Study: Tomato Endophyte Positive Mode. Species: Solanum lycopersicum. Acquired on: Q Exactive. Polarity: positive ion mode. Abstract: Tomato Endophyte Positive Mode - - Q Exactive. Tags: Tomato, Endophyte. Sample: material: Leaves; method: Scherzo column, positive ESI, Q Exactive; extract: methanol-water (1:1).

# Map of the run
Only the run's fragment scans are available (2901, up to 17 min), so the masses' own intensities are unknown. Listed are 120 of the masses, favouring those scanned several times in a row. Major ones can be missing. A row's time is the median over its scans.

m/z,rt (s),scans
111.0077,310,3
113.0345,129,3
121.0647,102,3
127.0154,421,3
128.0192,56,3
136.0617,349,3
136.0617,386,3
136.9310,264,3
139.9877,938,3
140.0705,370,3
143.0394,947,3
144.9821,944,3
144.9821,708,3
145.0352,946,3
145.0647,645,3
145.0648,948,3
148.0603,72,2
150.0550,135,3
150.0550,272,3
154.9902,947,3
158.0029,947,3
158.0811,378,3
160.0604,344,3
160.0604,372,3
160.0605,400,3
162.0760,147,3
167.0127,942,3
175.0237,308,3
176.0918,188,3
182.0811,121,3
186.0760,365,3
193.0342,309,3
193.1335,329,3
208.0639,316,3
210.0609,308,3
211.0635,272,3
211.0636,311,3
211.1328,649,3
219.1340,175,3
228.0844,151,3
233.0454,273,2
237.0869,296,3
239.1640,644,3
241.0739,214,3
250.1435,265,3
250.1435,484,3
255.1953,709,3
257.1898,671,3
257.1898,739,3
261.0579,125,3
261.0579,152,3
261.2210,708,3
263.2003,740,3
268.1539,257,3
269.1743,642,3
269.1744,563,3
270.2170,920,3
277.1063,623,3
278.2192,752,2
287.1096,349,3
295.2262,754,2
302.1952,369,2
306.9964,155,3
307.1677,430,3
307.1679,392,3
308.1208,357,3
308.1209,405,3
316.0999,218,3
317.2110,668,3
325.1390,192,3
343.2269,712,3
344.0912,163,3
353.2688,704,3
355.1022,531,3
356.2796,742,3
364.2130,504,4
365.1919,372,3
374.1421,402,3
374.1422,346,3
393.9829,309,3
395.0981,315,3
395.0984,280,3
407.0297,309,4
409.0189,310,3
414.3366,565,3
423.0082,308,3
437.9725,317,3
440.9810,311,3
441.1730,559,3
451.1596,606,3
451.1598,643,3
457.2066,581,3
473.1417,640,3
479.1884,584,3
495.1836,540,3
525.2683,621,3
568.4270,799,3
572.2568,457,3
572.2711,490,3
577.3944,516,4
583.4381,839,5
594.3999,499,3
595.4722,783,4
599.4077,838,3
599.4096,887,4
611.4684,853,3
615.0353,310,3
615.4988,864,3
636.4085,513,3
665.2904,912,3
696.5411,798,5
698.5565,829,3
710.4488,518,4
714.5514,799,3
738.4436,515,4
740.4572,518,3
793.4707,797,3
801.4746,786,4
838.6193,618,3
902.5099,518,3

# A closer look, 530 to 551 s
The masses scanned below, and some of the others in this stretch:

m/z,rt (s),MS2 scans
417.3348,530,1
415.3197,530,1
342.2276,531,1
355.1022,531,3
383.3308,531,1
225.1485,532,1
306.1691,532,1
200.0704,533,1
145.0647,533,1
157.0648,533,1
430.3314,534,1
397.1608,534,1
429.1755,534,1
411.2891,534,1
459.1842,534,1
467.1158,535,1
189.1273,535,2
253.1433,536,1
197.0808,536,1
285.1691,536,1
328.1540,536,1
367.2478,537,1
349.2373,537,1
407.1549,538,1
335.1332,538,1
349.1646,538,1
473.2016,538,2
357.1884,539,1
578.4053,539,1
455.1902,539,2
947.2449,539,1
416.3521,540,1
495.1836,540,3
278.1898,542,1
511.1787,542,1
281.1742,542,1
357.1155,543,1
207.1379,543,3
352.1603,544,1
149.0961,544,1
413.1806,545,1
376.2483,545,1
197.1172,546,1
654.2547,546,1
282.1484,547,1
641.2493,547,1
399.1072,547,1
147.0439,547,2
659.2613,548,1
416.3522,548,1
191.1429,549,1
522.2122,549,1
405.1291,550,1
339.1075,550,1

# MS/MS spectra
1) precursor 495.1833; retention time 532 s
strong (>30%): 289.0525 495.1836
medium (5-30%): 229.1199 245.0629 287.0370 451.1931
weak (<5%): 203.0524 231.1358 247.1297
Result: C22H32NaO11+; most likely C22H32O11 as [M+Na]+. No structure assigned. Class: Prenol lipids.
Peaks: 229.1199: C13H18NaO2+; 231.1358: C13H20NaO2+; 245.0629: C8H14NaO7+; 247.1297: C13H20NaO3+; 287.0370: C9H12NaO9+; 289.0525: C9H14NaO9+; 451.1931: C21H32NaO9+ (CO2 lost); 495.1836: C22H32NaO11+ precursor

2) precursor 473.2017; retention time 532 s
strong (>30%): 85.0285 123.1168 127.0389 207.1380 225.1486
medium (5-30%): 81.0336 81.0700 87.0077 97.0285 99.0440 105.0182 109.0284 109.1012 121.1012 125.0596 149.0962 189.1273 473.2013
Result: Elutes with scan 1, and together they fit one molecule, C22H32O11, as [M+Na]+ there and [M+H]+ here. The ion is then C22H33O11+.
Peaks: 81.0336: C5H5O+; 81.0700: C6H9+; 85.0285: C4H5O2+; 87.0077: C3H3O3+; 97.0285: C5H5O2+; 99.0440: C5H7O2+; 105.0182: C3H5O4+; 109.0284: C6H5O2+; 109.1012: C8H13+; 121.1012: C9H13+; 123.1168: C9H15+; 125.0596: C7H9O2+; 127.0389: C6H7O3+; 149.0962: C10H13O+; 189.1273: C13H17O+; 207.1380: C13H19O2+; 225.1486: C13H21O3+; 473.2013: C22H33O11+ precursor

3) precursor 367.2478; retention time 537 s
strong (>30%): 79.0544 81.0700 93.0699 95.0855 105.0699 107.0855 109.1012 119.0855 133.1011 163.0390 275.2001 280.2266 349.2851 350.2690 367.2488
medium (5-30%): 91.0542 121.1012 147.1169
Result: Low-mass fragments fit 147.1169 C11H15+, 133.1011 C10H13+, 121.1012 C9H13+, 119.0855 C9H11+, 109.1012 C8H13+, 107.0855 C8H11+, 105.0699 C8H9+, 95.0855 C7H11+, 93.0699 C7H9+, 91.0542 C7H7+, 81.0700 C6H9+, 79.0544 C6H7+.

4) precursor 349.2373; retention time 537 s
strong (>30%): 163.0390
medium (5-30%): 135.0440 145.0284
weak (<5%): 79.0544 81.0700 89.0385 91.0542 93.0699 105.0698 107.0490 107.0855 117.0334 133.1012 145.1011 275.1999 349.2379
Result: C21H33O4+; most likely C21H32O4 as [M+H]+. No structure assigned.
Peaks: 135.0440: C8H7O2+; 145.0284: C9H5O2+; 163.0390: C9H7O3+; 349.2379: C21H33O4+ precursor
Ranked candidates for C21H32O4 [M+H]+: dodecyl (E)-3-(3,4-dihydroxyphenyl)prop-2-enoate, CCCCCCCCCCCCOC(=O)C=Cc1ccc(O)c(O)c1 48%; something else 52%

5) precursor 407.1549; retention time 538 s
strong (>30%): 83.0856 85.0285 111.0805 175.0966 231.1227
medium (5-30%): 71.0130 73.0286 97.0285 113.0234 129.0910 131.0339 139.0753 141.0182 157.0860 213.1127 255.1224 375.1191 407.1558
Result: The ion is C17H27O11+.
Peaks: 71.0130: C3H3O2+; 73.0286: C3H5O2+; 83.0856: C6H11+; 85.0285: C4H5O2+; 97.0285: C5H5O2+; 111.0805: C7H11O+; 113.0234: C5H5O3+; 129.0910: C7H13O2+; 131.0339: C5H7O4+; 139.0753: C8H11O2+; 141.0182: C6H5O4+; 157.0860: C8H13O3+; 175.0966: C8H15O4+; 213.1127: C11H17O4+; 231.1227: C11H19O5+; 255.1224: C13H19O5+; 407.1558: C17H27O11+ precursor

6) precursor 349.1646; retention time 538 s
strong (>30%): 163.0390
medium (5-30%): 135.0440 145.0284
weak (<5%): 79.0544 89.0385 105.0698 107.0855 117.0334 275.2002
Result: Best ion formula, uncertain: C19H25O6+.
Peaks: 135.0440: C8H7O2+; 145.0284: C9H5O2+; 163.0390: C9H7O3+
Ranked candidates for C19H24O6 [M+H]+: CC1CC(OC(=O)C=Cc2ccc(O)c(O)c2)(C(=O)O)CC(C)C1C 7%; O=C(O)C=CCCCCCCCOC(=O)C=Cc1ccc(O)c(O)c1 (in silico) 4%; something else 89%

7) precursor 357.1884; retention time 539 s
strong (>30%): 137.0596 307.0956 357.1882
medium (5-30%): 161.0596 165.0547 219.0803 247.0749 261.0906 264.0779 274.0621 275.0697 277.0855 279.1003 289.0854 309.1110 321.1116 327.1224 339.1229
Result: Not annotated.

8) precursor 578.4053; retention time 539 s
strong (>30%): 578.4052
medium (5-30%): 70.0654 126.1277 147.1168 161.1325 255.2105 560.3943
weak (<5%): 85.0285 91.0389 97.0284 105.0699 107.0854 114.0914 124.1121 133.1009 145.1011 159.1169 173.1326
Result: The ion is C33H56NO7+.
Peaks: 70.0654: C4H8N+; 85.0285: C4H5O2+; 91.0389: C3H7O3+; 97.0284: C5H5O2+; 105.0699: C8H9+; 107.0854: C8H11+; 114.0914: C6H12NO+; 124.1121: C8H14N+; 126.1277: C8H16N+; 133.1009: C10H13+; 145.1011: C11H13+; 147.1168: C11H15+; 159.1169: C12H15+; 161.1325: C12H17+; 173.1326: C13H17+; 255.2105: C19H27+; 560.3943: C33H54NO6+ (H2O lost); 578.4052: C33H56NO7+ precursor

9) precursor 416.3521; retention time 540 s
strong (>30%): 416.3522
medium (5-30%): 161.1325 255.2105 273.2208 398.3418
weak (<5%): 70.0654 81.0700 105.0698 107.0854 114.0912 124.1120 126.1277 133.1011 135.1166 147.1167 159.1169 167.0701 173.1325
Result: C27H45NO2, seen as [M+H]+. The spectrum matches Tomatidine, C12CCC3C(CCC4(C)C3CC3OC5(CCC(C)CN5)C(C)C34)C1(C)CCC(O)C2 (MSI level 2).
Peaks: 70.0654: C4H8N+; 81.0700: C6H9+; 105.0698: C8H9+; 107.0854: C8H11+; 114.0912: C6H12NO+; 124.1120: C8H14N+; 126.1277: C8H16N+; 133.1011: C10H13+; 135.1166: C10H15+; 147.1167: C11H15+; 159.1169: C12H15+; 161.1325: C12H17+; 173.1325: C13H17+; 255.2105: C19H27+; 273.2208: C19H29O+; 398.3418: C27H44NO+ (H2O lost); 416.3522: C27H46NO2+ precursor

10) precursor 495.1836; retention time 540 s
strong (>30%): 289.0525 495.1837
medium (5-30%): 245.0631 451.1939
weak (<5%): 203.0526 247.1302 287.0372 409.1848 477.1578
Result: C22H32NaO11+; most likely C22H32O11 as [M+Na]+. No structure assigned. Class: Prenol lipids.
Peaks: 203.0526: C6H12NaO6+; 245.0631: C8H14NaO7+; 289.0525: C9H14NaO9+; 451.1939: C21H32NaO9+ (CO2 lost); 495.1837: C22H32NaO11+ precursor

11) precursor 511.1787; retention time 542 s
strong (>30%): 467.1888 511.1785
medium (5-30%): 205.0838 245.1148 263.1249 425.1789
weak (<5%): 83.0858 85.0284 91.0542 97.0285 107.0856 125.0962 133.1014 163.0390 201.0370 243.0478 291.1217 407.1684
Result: C22H32NaO12+; most likely C22H32O12 as [M+Na]+. No structure assigned.
Peaks: 83.0858: C6H11+; 97.0285: C5H5O2+; 107.0856: C8H11+; 163.0390: C9H7O3+; 201.0370: C6H10NaO6+; 205.0838: C10H14NaO3+; 243.0478: C8H12NaO7+; 245.1148: C13H18NaO3+; 263.1249: C13H20NaO4+; 425.1789: C19H30NaO9+ (C3H2O3 lost); 467.1888: C21H32NaO10+ (CO2 lost); 511.1785: C22H32NaO12+ precursor

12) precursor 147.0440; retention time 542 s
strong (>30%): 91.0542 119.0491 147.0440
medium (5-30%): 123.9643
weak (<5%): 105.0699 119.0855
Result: The ion is C9H7O2+.
Peaks: 91.0542: C7H7+ (C2O2 lost); 119.0491: C8H7O+ (CO lost); 147.0440: C9H7O2+ precursor

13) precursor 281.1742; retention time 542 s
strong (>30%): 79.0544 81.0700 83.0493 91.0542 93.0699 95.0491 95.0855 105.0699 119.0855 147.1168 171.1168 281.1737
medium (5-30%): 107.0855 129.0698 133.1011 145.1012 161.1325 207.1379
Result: The ion is C16H25O4+.
Peaks: 79.0544: C6H7+; 81.0700: C6H9+; 83.0493: C5H7O+; 91.0542: C7H7+; 93.0699: C7H9+; 95.0491: C6H7O+; 95.0855: C7H11+; 105.0699: C8H9+; 107.0855: C8H11+; 119.0855: C9H11+; 129.0698: C10H9+; 133.1011: C10H13+; 145.1012: C11H13+; 147.1168: C11H15+; 161.1325: C12H17+; 171.1168: C13H15+; 207.1379: C13H19O2+ (C3H6O2 lost); 281.1737: C16H25O4+ precursor

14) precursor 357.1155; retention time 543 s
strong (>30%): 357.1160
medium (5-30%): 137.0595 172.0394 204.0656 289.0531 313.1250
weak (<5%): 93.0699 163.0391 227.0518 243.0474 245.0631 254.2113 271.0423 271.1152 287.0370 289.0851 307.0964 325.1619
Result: C14H22NaO9+; most likely C14H22O9 as [M+Na]+. No structure assigned.
Peaks: 93.0699: C7H9+; 137.0595: C8H9O2+; 163.0391: C9H7O3+; 227.0518: C8H12NaO6+; 243.0474: C8H12NaO7+; 245.0631: C8H14NaO7+; 271.0423: C9H12NaO8+ (C5H10O lost); 271.1152: C11H20NaO6+ (C3H2O3 lost); 287.0370: C9H12NaO9+ (C5H10 lost); 289.0531: C9H14NaO9+ (C5H8 lost); 313.1250: C13H22NaO7+ (CO2 lost); 357.1160: C14H22NaO9+ precursor

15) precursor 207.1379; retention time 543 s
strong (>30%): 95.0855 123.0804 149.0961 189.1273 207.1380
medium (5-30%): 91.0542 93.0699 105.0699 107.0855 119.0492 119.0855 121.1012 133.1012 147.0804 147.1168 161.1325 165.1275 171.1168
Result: The ion is C13H19O2+.
Peaks: 91.0542: C7H7+; 93.0699: C7H9+; 95.0855: C7H11+; 105.0699: C8H9+; 107.0855: C8H11+; 119.0492: C8H7O+ (C5H12O lost); 119.0855: C9H11+ (C4H8O2 lost); 121.1012: C9H13+ (C4H6O2 lost); 123.0804: C8H11O+ (C5H8O lost); 133.1012: C10H13+ (C3H6O2 lost); 147.0804: C10H11O+ (C3H8O lost); 147.1168: C11H15+ (C2H4O2 lost); 149.0961: C10H13O+ (C3H6O lost); 161.1325: C12H17+ (CH2O2 lost); 165.1275: C11H17O+ (C2H2O lost); 171.1168: C13H15+ (2 H2O lost); 189.1273: C13H17O+ (H2O lost); 207.1380: C13H19O2+ precursor

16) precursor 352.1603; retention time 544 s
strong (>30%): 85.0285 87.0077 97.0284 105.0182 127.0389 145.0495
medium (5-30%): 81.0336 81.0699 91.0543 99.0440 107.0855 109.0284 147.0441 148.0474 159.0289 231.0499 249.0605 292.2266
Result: Appears at about the same time as scan 14, and together they fit one molecule, C14H22O9, as [M+Na]+ there and [M+NH4]+ here. So this ion is probably C14H26NO9+.
Peaks: 81.0336: C5H5O+; 81.0699: C6H9+; 85.0285: C4H5O2+; 87.0077: C3H3O3+; 91.0543: C7H7+; 97.0284: C5H5O2+; 99.0440: C5H7O2+; 105.0182: C3H5O4+; 107.0855: C8H11+; 109.0284: C6H5O2+; 127.0389: C6H7O3+; 145.0495: C6H9O4+; 147.0441: C9H7O2+; 159.0289: C6H7O5+; 249.0605: C9H13O8+
Ranked candidates for C14H22O9 [M+NH4]+: CC(C)=CCOC1OC(COC(=O)CC(=O)O)C(O)C(O)C1O (in silico) 10%; C=CC(C)(C)OC1OC(COC(=O)CC(=O)O)C(O)C(O)C1O (in silico) 4%; something else 86%

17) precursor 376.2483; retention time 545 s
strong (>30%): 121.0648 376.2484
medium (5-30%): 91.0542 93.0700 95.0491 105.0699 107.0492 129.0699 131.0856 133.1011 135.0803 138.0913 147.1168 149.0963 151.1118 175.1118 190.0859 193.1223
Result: The ion is C22H34NO4+.
Peaks: 91.0542: C7H7+; 93.0700: C7H9+; 95.0491: C6H7O+; 105.0699: C8H9+; 107.0492: C7H7O+; 121.0648: C8H9O+; 129.0699: C10H9+; 131.0856: C10H11+; 133.1011: C10H13+; 135.0803: C9H11O+; 138.0913: C8H12NO+; 147.1168: C11H15+; 149.0963: C10H13O+; 151.1118: C10H15O+; 175.1118: C12H15O+; 190.0859: C11H12NO2+; 193.1223: C12H17O2+; 376.2484: C22H34NO4+ precursor

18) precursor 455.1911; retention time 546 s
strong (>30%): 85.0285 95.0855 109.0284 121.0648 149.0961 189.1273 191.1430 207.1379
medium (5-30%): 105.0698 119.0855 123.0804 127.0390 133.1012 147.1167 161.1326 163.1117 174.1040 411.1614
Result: The ion is C22H31O10+.
Peaks: 85.0285: C4H5O2+; 95.0855: C7H11+; 105.0698: C8H9+; 109.0284: C6H5O2+; 119.0855: C9H11+; 121.0648: C8H9O+; 123.0804: C8H11O+; 127.0390: C6H7O3+; 133.1012: C10H13+; 147.1167: C11H15+; 149.0961: C10H13O+; 161.1326: C12H17+; 163.1117: C11H15O+; 174.1040: C12H14O+•; 189.1273: C13H17O+; 191.1430: C13H19O+; 207.1379: C13H19O2+

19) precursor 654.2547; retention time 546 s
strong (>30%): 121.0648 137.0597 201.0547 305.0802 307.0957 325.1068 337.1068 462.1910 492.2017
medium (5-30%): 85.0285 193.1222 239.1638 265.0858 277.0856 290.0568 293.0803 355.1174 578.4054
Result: C34H40NO12+; most likely C34H39NO12 as [M+H]+. No structure assigned.
Peaks: 85.0285: C4H5O2+; 121.0648: C8H9O+; 137.0597: C8H9O2+; 193.1222: C12H17O2+; 201.0547: C12H9O3+; 239.1638: C14H23O3+; 265.0858: C17H13O3+; 277.0856: C18H13O3+; 290.0568: C18H10O4+•; 293.0803: C18H13O4+; 305.0802: C19H13O4+; 307.0957: C19H15O4+; 325.1068: C19H17O5+; 337.1068: C20H17O5+; 355.1174: C20H19O6+; 462.1910: C27H28NO6+; 492.2017: C28H30NO7+

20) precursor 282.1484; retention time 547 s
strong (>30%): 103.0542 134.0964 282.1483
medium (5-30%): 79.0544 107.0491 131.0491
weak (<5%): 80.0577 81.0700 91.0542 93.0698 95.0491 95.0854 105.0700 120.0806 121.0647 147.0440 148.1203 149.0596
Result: The ion is C18H20NO2+.
Peaks: 79.0544: C6H7+; 81.0700: C6H9+; 91.0542: C7H7+; 93.0698: C7H9+; 95.0491: C6H7O+; 95.0854: C7H11+; 103.0542: C8H7+; 105.0700: C8H9+; 107.0491: C7H7O+; 120.0806: C8H10N+; 121.0647: C8H9O+; 131.0491: C9H7O+; 134.0964: C9H12N+; 147.0440: C9H7O2+; 149.0596: C9H9O2+; 282.1483: C18H20NO2+ precursor

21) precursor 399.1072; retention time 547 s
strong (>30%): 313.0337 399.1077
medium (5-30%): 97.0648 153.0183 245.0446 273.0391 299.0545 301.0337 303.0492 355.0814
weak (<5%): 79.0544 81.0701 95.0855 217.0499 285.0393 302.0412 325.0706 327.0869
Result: The ion is C21H19O8+.
Peaks: 79.0544: C6H7+; 81.0701: C6H9+; 95.0855: C7H11+; 97.0648: C6H9O+; 153.0183: C7H5O4+; 217.0499: C12H9O4+; 245.0446: C13H9O5+; 273.0391: C14H9O6+; 285.0393: C15H9O6+; 299.0545: C16H11O6+; 301.0337: C15H9O7+ (C6H10O lost); 303.0492: C15H11O7+ (C6H8O lost); 313.0337: C16H9O7+ (C5H10O lost); 325.0706: C18H13O6+ (C3H6O2 lost); 327.0869: C18H15O6+ (C3H4O2 lost); 355.0814: C19H15O7+ (C2H4O lost); 399.1077: C21H19O8+ precursor

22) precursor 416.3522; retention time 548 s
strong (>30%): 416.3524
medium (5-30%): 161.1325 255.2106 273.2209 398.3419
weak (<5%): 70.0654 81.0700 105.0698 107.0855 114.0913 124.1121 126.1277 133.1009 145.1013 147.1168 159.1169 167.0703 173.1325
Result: [M+H]+ of Tomatidine (C27H45NO2); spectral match. CC1CCC2(NC1)OC1CC3C4CCC5CC(O)CCC5(C)C4CCC3(C)C1C2C.
Peaks: 70.0654: C4H8N+; 81.0700: C6H9+; 105.0698: C8H9+; 107.0855: C8H11+; 114.0913: C6H12NO+; 124.1121: C8H14N+; 126.1277: C8H16N+; 133.1009: C10H13+; 145.1013: C11H13+; 147.1168: C11H15+; 159.1169: C12H15+; 161.1325: C12H17+; 173.1325: C13H17+; 255.2106: C19H27+; 273.2209: C19H29O+; 398.3419: C27H44NO+ (H2O lost); 416.3524: C27H46NO2+ precursor

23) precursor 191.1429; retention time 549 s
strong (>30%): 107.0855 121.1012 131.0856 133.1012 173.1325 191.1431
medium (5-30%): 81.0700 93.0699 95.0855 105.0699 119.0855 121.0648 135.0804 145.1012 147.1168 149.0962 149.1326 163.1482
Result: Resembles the [M+H-2H2O]+ spectrum of Dihydrojasmonic Acid (CCCCCC1C(=O)CCC1CC(=O)O, m/z 177.1274); the precursor differs by +CH2. (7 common, 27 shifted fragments) Ion formula C13H19O+. Suggests one more CH2 (methylated form or homolog). The link is tentative.
Peaks: 81.0700: C6H9+; 93.0699: C7H9+ (C6H10O lost); 95.0855: C7H11+ (C6H8O lost); 105.0699: C8H9+ (C5H10O lost); 107.0855: C8H11+ (C5H8O lost); 119.0855: C9H11+ (C4H8O lost); 121.0648: C8H9O+ (C5H10 lost); 121.1012: C9H13+ (C4H6O lost); 131.0856: C10H11+ (C3H8O lost); 133.1012: C10H13+ (C3H6O lost); 135.0804: C9H11O+ (C4H8 lost); 145.1012: C11H13+ (C2H6O lost); 147.1168: C11H15+ (C2H4O lost); 149.0962: C10H13O+ (C3H6 lost); 149.1326: C11H17+ (C2H2O lost); 163.1482: C12H19+ (CO lost); 173.1325: C13H17+ (H2O lost); 191.1431: C13H19O+ precursor

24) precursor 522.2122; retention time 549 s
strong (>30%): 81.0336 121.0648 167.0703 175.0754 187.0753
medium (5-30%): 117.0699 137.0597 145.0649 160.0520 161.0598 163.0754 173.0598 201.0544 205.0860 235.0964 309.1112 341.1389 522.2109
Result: Ion C29H32NO8+; neutral C29H31NO8, RDBE 15; structure open.
Peaks: 81.0336: C5H5O+; 117.0699: C9H9+; 121.0648: C8H9O+; 137.0597: C8H9O2+; 145.0649: C10H9O+; 161.0598: C10H9O2+; 163.0754: C10H11O2+; 167.0703: C9H11O3+; 173.0598: C11H9O2+; 175.0754: C11H11O2+; 187.0753: C12H11O2+; 201.0544: C12H9O3+; 205.0860: C12H13O3+; 235.0964: C13H15O4+; 309.1112: C19H17O4+; 341.1389: C20H21O5+; 522.2109: C29H32NO8+ precursor

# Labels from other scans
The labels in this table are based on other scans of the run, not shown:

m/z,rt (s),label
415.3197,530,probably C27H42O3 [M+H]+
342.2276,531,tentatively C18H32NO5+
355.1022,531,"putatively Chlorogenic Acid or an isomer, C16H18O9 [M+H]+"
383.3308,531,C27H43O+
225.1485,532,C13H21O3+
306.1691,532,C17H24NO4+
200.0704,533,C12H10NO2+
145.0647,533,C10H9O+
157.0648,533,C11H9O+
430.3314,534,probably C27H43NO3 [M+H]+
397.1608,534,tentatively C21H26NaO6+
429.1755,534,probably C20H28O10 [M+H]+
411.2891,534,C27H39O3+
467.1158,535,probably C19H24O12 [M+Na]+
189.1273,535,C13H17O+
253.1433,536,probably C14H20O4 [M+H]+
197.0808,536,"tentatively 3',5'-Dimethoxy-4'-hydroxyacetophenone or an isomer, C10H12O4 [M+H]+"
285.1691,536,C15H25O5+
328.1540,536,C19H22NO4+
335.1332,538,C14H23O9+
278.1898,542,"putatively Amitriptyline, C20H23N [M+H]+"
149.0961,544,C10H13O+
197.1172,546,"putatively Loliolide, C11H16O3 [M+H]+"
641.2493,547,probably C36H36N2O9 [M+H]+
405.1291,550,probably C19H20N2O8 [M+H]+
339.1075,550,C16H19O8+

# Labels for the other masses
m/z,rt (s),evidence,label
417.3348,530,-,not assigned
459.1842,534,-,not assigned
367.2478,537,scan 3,not assigned
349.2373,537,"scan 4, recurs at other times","probably C21H32O4 [M+H]+ (perhaps background, or a peak's tail)"
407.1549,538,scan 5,C17H27O11+
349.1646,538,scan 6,tentatively C19H25O6+
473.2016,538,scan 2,probably C22H32O11 [M+H]+
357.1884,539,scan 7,not assigned
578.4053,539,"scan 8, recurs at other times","C33H56NO7+ (perhaps background, or a peak's tail)"
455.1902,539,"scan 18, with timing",probably [M+H-H2O]+ of the molecule that gives 473.2016 (C22H32O11)
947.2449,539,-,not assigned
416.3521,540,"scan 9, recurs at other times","putatively Tomatidine, C27H45NO2 [M+H]+ (perhaps background, or a peak's tail)"
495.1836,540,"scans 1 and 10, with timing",probably [M+Na]+ of the molecule that gives 473.2016 (C22H32O11)
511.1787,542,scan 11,probably C22H32O12 [M+Na]+
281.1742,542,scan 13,"C16H25O4+, in a PEG-type series, so probably a contaminant"
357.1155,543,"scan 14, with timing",probably [M+Na]+ of the molecule that gives 352.1603 (C14H22O9)
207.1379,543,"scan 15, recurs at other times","C13H19O2+ (perhaps background, or a peak's tail)"
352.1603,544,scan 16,probably C14H22O9 [M+NH4]+
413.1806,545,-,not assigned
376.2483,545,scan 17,C22H34NO4+
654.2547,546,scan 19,probably C34H39NO12 [M+H]+
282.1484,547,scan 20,C18H20NO2+
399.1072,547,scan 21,C21H19O8+
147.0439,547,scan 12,C9H7O2+
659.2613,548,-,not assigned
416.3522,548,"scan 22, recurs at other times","putatively Tomatidine, C27H45NO2 [M+H]+ (perhaps background, or a peak's tail)"
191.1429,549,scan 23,C13H19O+
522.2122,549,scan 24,C29H32NO8+

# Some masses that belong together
- At 538 s, 3 masses probably come from one molecule, C22H32O11: 473.2016 [M+H]+, 495.1836 [M+Na]+ and 455.1902 [M+H-H2O]+.
- At 544 s, 2 masses probably come from one molecule, C14H22O9: 352.1603 [M+NH4]+ and 357.1155 [M+Na]+.